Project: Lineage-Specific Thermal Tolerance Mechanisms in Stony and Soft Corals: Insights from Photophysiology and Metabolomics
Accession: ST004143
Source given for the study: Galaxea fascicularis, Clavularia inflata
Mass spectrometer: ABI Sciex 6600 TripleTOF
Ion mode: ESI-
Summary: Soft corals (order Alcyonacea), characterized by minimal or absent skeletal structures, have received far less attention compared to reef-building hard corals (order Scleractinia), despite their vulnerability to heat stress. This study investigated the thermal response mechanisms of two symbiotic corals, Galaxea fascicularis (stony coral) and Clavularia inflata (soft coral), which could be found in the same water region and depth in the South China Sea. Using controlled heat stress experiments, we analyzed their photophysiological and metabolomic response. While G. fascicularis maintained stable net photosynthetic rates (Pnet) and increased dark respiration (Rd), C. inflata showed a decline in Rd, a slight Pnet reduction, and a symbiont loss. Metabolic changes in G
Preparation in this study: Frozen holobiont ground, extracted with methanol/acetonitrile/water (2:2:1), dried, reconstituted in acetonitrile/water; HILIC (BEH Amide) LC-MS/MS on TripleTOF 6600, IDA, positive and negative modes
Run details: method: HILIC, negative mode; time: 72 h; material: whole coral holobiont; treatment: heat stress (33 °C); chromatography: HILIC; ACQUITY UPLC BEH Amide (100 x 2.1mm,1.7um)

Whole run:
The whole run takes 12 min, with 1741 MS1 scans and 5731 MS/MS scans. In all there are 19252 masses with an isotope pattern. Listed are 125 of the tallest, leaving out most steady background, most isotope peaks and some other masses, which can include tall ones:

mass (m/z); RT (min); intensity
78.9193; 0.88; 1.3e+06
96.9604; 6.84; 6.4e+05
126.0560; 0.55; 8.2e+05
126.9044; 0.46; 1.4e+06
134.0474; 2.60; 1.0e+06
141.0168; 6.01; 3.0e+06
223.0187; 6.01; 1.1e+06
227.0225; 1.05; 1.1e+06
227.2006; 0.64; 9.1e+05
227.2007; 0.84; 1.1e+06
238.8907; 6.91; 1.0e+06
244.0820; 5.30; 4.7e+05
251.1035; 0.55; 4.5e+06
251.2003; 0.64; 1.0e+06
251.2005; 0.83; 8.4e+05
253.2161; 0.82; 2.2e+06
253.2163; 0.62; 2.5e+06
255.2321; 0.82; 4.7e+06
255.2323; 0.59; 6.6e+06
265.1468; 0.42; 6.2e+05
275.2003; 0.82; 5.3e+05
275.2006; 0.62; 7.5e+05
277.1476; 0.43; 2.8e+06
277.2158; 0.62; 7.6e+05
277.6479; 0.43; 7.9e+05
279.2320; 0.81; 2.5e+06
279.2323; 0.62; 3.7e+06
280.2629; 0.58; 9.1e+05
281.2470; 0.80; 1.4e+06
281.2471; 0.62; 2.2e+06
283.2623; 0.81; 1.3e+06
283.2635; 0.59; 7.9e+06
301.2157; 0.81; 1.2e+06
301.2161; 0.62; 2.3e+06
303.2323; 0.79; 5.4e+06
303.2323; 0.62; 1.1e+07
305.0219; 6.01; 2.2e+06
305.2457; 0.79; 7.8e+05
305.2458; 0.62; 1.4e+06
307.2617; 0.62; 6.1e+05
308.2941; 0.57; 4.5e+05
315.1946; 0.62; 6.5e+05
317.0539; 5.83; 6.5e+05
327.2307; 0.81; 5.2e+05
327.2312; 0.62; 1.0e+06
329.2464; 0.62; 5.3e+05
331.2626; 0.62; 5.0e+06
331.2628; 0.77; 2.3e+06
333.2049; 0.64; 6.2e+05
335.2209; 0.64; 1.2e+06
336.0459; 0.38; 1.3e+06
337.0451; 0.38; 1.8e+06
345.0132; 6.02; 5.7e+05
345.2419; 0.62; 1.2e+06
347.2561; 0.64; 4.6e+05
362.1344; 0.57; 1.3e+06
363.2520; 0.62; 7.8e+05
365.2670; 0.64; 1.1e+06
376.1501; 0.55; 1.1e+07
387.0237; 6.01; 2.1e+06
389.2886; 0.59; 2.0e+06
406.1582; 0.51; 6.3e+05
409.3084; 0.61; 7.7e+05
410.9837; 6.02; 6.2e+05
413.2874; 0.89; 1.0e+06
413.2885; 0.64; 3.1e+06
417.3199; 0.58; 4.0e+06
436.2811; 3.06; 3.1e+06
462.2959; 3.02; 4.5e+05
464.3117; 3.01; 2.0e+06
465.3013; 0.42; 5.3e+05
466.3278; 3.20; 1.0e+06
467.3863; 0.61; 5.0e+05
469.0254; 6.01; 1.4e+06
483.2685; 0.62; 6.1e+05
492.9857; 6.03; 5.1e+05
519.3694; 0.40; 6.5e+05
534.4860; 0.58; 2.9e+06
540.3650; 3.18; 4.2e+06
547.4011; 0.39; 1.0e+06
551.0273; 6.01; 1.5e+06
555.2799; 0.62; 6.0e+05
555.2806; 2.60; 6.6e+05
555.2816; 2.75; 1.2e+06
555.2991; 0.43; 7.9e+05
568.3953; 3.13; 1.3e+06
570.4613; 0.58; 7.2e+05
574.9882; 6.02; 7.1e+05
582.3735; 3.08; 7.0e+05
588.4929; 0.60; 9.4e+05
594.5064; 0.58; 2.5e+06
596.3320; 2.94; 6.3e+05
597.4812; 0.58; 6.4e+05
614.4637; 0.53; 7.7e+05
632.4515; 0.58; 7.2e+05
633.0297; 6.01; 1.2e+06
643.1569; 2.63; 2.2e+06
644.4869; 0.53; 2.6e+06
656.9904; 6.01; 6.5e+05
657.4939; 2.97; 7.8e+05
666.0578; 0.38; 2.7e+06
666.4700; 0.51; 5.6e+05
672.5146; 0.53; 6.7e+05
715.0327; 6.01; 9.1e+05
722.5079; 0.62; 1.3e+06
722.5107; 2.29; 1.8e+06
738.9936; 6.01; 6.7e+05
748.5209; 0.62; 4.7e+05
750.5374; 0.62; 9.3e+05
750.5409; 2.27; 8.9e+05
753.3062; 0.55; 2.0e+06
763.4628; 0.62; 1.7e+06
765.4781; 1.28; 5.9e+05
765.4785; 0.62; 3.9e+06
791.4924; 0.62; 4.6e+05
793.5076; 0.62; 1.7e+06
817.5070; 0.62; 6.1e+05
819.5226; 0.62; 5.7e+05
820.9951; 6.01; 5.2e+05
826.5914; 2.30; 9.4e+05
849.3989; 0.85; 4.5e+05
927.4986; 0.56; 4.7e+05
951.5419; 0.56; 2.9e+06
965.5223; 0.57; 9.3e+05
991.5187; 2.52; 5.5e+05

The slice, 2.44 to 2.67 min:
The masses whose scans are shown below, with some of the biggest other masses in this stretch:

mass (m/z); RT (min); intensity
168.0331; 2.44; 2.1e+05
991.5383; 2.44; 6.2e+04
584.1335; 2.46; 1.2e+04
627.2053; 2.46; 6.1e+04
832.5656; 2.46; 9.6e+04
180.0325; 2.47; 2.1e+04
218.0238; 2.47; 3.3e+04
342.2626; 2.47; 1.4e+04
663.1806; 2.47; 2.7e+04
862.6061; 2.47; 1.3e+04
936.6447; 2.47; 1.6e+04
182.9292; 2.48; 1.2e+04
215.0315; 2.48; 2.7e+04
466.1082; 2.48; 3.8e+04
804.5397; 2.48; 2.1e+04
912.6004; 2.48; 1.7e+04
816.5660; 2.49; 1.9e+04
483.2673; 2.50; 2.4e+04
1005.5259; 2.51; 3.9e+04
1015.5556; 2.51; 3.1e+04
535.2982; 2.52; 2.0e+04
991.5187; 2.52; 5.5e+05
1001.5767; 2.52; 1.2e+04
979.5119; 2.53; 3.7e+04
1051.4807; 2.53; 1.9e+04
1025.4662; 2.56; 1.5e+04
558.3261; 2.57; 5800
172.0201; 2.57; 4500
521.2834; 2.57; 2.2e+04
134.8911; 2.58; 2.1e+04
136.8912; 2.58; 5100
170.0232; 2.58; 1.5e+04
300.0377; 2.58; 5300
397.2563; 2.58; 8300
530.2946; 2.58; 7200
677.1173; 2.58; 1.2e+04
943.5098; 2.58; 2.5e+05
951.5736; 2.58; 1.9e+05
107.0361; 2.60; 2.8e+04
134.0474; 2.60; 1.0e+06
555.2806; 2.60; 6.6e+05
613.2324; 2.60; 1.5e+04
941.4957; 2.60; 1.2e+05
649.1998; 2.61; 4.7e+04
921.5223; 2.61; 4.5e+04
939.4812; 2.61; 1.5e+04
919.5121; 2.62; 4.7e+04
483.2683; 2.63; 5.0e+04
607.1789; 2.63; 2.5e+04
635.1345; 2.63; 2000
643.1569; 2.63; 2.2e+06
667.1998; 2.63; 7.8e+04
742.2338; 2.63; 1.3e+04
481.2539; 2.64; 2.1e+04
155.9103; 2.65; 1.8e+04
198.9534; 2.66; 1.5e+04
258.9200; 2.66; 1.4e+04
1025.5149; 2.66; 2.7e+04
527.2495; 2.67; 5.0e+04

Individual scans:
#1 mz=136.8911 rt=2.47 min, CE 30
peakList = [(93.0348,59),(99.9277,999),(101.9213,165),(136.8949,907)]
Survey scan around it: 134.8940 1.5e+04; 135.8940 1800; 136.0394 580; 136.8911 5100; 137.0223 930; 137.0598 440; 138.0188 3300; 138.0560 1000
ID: Reads as inorganic or metal-containing ion. Estimated probability 0.80.

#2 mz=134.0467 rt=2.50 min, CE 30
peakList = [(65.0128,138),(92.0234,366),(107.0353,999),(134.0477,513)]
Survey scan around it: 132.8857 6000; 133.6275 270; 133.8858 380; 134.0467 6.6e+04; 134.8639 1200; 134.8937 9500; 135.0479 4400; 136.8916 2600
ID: Neutral formula C5H5N5 ([M-H]-); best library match Adenine, SMILES [nH]1cnc2ncnc(N)c12. Class: Organoheterocyclic compounds > Imidazopyrimidines.
Peak assignments:
65.0128 C3HN2- (loss of C2H3N3)
107.0353 C4H3N4- (loss of HCN)
134.0477 precursor

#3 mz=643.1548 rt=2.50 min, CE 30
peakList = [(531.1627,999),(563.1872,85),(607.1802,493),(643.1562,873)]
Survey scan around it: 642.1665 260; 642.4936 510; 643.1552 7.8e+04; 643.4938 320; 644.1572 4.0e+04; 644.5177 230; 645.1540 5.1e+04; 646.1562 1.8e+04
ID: Tentative formulas, best first: C32H32ClO12-, score 0.15. Mass differences fit HCl to 607.1802.

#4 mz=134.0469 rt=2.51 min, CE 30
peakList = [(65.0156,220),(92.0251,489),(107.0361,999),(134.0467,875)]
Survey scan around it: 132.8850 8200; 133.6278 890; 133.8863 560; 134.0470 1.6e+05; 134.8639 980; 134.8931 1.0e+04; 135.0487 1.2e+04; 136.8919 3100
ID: Level 2: Adenine | C5H5N5 | [M-H]- | Nc1ncnc2nc[nH]c12. Compound class: Organoheterocyclic compounds > Imidazopyrimidines.
Peak assignments:
65.0156 C3HN2- (loss of C2H3N3)
92.0251 C4H2N3- (loss of CH2N2)
107.0361 C4H3N4- (loss of HCN)
134.0467 precursor

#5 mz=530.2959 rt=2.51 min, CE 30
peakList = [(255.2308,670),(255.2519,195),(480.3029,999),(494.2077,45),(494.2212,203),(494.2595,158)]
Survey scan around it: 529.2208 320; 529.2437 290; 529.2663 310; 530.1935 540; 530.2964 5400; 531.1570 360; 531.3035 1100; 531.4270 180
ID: Tentative composition C24H50ClNO7P-.

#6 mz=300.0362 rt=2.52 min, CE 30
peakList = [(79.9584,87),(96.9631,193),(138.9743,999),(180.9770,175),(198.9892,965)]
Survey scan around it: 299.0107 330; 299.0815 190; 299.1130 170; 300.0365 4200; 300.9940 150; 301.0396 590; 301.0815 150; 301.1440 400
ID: Tentatively N-Acetylglucosamine 6-sulfate, CC(=O)NC1C(O)OC(COS(=O)(=O)O)C(O)C1O (C8H15NO9S, [M-H]-). Estimated probability 0.60. Class: Organooxygen compounds.
Chance of each structure for C8H15NO9S [M-H]-:
N-Acetylglucosamine 6-sulfate, CC(=O)NC1C(O)OC(COS(=O)(=O)O)C(O)C1O, p=60%
N-Acetylgalactosamine 6-sulfate, CC(=O)NC(C=O)C(O)C(O)C(O)COS(=O)(=O)O, p=3%
none of these, p=37%

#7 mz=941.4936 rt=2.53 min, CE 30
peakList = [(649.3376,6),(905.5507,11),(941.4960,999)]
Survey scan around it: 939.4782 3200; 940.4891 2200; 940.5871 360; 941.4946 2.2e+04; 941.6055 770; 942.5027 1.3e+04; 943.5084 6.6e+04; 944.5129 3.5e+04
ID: Tentative composition C49H79ClO13P-. Another ion of the same compound would help confirm this.

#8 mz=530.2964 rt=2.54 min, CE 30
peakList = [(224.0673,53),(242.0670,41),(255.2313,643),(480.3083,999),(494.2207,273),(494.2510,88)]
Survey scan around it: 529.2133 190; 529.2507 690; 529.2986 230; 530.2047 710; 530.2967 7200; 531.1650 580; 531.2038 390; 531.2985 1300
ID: Likely the lipid LPC 16:0 (C24H50NO7P, [M+Cl]-). Estimated probability 0.75.
Peak assignments:
255.2313 C16H31O2-

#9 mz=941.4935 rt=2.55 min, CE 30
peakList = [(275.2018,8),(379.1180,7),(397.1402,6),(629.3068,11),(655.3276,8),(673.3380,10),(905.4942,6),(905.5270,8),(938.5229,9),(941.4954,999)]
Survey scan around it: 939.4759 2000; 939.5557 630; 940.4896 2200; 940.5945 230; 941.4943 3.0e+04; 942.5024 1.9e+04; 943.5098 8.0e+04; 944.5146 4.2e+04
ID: A weak lead: PI 40:8, C49H79O13P, [M+Cl]-. Another ion of the same compound would help confirm this. Estimated probability 0.62.
Peak assignments:
275.2018 C18H27O2-
941.4954 precursor

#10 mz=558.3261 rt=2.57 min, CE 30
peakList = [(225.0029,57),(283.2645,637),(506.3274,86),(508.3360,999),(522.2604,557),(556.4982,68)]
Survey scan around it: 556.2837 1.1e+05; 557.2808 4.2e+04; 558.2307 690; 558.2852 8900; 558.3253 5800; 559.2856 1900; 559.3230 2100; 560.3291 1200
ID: A weak lead: LPC 18:0, C26H54NO7P, [M+Cl]-. Estimated probability 0.66. The spectrum may be mixed.
Peak assignments:
283.2645 C18H35O2-

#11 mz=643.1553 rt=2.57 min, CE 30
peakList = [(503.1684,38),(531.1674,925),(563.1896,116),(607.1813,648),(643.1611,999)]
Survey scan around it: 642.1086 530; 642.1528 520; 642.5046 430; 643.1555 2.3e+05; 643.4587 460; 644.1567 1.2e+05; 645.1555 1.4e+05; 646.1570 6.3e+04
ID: Mass differences fit HCl to 607.1813, HPO3 to 563.1896.

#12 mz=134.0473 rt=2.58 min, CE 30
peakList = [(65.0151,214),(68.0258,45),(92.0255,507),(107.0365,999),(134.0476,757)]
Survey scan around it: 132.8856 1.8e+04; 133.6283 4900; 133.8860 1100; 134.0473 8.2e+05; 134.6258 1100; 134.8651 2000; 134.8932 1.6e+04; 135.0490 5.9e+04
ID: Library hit: Adenine; C5H5N5; [M-H]-; Nc1ncnc2nc[nH]c12. Compound class: Imidazopyrimidines.
Peak assignments:
65.0151 C3HN2- (loss of C2H3N3)
92.0255 C4H2N3- (loss of CH2N2)
107.0365 C4H3N4- (loss of HCN)
134.0476 precursor

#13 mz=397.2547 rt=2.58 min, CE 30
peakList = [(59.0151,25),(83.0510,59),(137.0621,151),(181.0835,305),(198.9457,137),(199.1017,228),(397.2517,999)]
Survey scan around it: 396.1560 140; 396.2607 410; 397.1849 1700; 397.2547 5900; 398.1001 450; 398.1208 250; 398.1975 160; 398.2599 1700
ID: By mass alone: 59.0151 C2H3O2-.

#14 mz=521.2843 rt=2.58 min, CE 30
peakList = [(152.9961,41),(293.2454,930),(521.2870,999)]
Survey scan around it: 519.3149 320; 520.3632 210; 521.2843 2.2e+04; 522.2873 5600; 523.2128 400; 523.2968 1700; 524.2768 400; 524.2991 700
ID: [M-H]- of LPG 19:2, C25H47O9P (rule-based lipid annotation).
Peak assignments:
152.9961 C3H6O5P-
293.2454 C19H33O2-
521.2870 precursor

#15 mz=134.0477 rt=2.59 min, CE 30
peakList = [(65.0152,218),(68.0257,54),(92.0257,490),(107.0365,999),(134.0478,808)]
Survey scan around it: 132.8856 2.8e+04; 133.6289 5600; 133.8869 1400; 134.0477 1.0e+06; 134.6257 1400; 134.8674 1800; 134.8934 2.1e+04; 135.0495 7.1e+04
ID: [M-H]- of Adenine (C5H5N5); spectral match. Nc1ncnc2nc[nH]c12. Compound class: Organoheterocyclic compounds > Imidazopyrimidines.
Peak assignments:
65.0152 C3HN2- (loss of C2H3N3)
92.0257 C4H2N3- (loss of CH2N2)
107.0365 C4H3N4- (loss of HCN)
134.0478 precursor

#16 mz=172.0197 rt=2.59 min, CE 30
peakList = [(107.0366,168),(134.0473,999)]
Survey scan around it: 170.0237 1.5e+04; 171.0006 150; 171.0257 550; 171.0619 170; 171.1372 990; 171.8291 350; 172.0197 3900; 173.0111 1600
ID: Tentative composition C5H5ClN5-. What was isolated is the M+2 isotope of that ion. Estimated probability 0.71.

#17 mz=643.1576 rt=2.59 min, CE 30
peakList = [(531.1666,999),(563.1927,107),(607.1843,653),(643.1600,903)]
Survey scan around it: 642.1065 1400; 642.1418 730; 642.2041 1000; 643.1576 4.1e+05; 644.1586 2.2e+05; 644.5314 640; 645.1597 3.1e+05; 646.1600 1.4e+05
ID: Tentative formulas, best first: C25H36ClO17-, score 0.08. Mass differences fit HCl to 607.1843, HPO3 to 563.1927.

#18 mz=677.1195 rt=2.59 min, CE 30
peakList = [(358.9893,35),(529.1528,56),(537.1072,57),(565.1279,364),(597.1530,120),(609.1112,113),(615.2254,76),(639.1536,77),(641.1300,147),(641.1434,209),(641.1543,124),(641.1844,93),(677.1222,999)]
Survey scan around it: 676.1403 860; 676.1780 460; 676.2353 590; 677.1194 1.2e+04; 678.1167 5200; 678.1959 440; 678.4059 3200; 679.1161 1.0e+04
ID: Mass differences fit HCl to 641.1434, HPO3 to 597.1530.

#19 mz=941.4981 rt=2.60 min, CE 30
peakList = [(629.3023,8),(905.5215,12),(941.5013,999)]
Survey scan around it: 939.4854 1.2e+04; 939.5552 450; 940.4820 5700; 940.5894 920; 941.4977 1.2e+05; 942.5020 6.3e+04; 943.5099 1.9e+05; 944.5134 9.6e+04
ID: A weak lead: PI 40:8, C49H79O13P, [M+Cl]-. Another ion of the same compound would help confirm this. Estimated probability 0.56.
Peak assignments:
905.5215 C49H78O13P- (loss of HCl)
941.5013 precursor

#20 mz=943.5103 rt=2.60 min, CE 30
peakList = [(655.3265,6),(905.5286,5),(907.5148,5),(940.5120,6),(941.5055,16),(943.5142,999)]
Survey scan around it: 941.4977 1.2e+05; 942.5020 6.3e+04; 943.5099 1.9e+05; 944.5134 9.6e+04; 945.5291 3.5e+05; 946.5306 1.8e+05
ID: Tentative composition C48H80O16P-.

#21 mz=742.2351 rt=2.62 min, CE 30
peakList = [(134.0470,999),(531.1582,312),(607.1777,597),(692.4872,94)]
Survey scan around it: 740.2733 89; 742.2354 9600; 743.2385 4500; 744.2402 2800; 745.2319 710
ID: Tentative formulas, best first: C29H44NO21-, score 0.23; C47H36NO8-, score 0.20; C36H40NO16-, score 0.13.

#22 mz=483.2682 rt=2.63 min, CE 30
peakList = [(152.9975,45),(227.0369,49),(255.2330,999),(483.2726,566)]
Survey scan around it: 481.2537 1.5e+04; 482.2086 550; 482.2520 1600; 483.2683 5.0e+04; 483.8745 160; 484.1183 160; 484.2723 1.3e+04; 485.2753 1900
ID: A weak lead: LPG 16:0, C22H45O9P, [M-H]-. Estimated probability 0.65.
Peak assignments:
255.2330 C16H31O2-
483.2726 precursor

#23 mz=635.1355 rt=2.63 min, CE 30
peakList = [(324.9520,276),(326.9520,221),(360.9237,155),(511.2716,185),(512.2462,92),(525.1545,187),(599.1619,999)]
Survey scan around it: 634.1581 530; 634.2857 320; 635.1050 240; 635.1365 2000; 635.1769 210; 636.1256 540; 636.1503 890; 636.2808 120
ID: Tentative formulas, best first: C26H32ClO16-, score 0.09. Mass differences fit HCl to 599.1619.

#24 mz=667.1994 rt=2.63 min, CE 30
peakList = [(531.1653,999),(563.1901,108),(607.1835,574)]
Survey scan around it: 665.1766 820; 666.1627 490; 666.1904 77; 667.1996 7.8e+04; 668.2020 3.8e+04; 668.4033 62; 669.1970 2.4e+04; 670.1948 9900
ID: Tentative composition C34H35O14-. Estimated probability 0.57.
Chance of each structure for C34H36O14 [M-H]-:
COC(=O)c1c(O)c2c(c(-c3c4c(c(O)c5c(OC)cc(OC)cc35)COC(C)C4O)c1C=C(OC)C(=O)O)C(OC(C)=O)C(C)OC2, p=13%
Dongtinganthracene A, COC(=O)c1c(O)c2c(c(-c3c4c(c(O)c5c(OC)cc(OC)cc35)COC(C)C4OC(C)=O)c1C=C(OC)C(=O)O)C(O)C(C)OC2, p=4%
none of these, p=83%
Peak assignments:
531.1653 C30H27O9-
563.1901 C31H31O10-
607.1835 C32H31O12- (loss of C2H4O2)

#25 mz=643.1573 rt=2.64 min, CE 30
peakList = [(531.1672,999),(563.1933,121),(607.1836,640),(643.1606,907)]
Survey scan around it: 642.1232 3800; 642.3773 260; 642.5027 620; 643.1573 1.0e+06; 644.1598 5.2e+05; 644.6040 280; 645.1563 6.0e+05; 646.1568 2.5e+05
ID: Mass differences fit HCl to 607.1836, HPO3 to 563.1933.

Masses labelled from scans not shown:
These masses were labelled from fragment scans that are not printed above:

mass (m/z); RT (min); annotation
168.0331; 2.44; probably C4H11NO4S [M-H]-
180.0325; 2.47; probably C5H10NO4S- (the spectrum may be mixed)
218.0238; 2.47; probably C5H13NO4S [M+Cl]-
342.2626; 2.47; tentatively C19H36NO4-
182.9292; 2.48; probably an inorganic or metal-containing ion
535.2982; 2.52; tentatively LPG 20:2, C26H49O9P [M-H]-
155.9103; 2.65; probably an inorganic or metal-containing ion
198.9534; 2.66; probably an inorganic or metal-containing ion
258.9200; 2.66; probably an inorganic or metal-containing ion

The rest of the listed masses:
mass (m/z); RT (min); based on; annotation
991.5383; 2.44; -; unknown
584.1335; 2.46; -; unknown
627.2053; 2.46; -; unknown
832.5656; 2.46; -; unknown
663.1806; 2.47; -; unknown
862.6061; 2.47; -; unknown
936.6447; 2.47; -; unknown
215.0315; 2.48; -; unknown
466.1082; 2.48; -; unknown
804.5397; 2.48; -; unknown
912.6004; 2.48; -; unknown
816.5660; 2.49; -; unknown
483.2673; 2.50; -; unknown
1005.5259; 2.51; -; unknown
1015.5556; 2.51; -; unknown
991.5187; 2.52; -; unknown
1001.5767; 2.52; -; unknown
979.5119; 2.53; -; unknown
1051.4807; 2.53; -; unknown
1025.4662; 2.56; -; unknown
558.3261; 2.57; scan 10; tentatively LPC 18:0, C26H54NO7P [M+Cl]- (the spectrum may be mixed)
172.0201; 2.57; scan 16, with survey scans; probably an isotope peak of 170.0232
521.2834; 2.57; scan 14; LPG 19:2, C25H47O9P [M-H]-
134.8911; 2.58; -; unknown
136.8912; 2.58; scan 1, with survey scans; probably an isotope peak of 134.8911
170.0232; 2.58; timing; probably [M+Cl]- of the molecule that gives 134.0474 (putatively Adenine)
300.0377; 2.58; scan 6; tentatively N-Acetylglucosamine 6-sulfate, C8H15NO9S [M-H]-
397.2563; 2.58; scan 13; unknown
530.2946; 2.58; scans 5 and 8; likely LPC 16:0, C24H50NO7P [M+Cl]-
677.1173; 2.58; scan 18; unknown
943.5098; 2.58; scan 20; tentatively C48H80O16P-
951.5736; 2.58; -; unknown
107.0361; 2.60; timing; probably an in-source fragment of the molecule that gives 134.0474 (putatively Adenine)
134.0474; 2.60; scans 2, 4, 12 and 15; putatively Adenine, C5H5N5 [M-H]-
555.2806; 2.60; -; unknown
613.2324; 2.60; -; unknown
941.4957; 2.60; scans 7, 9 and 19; tentatively PI 40:8, C49H79O13P [M+Cl]-
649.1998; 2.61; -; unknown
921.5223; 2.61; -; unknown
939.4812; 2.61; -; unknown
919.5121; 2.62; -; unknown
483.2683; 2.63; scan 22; tentatively LPG 16:0, C22H45O9P [M-H]-
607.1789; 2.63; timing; probably an in-source fragment of the molecule that gives 667.1998 (tentatively C34H35O14-)
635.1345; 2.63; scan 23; unknown
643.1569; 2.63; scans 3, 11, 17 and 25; unknown
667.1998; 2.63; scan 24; tentatively C34H35O14-
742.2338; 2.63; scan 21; unknown
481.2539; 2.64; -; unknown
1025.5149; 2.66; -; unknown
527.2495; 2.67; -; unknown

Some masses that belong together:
- At 2.60 min, 3 masses probably come from one molecule, putatively Adenine (C5H5N5): 134.0474 [M-H]-, 170.0232 [M+Cl]- and 107.0361 fragment.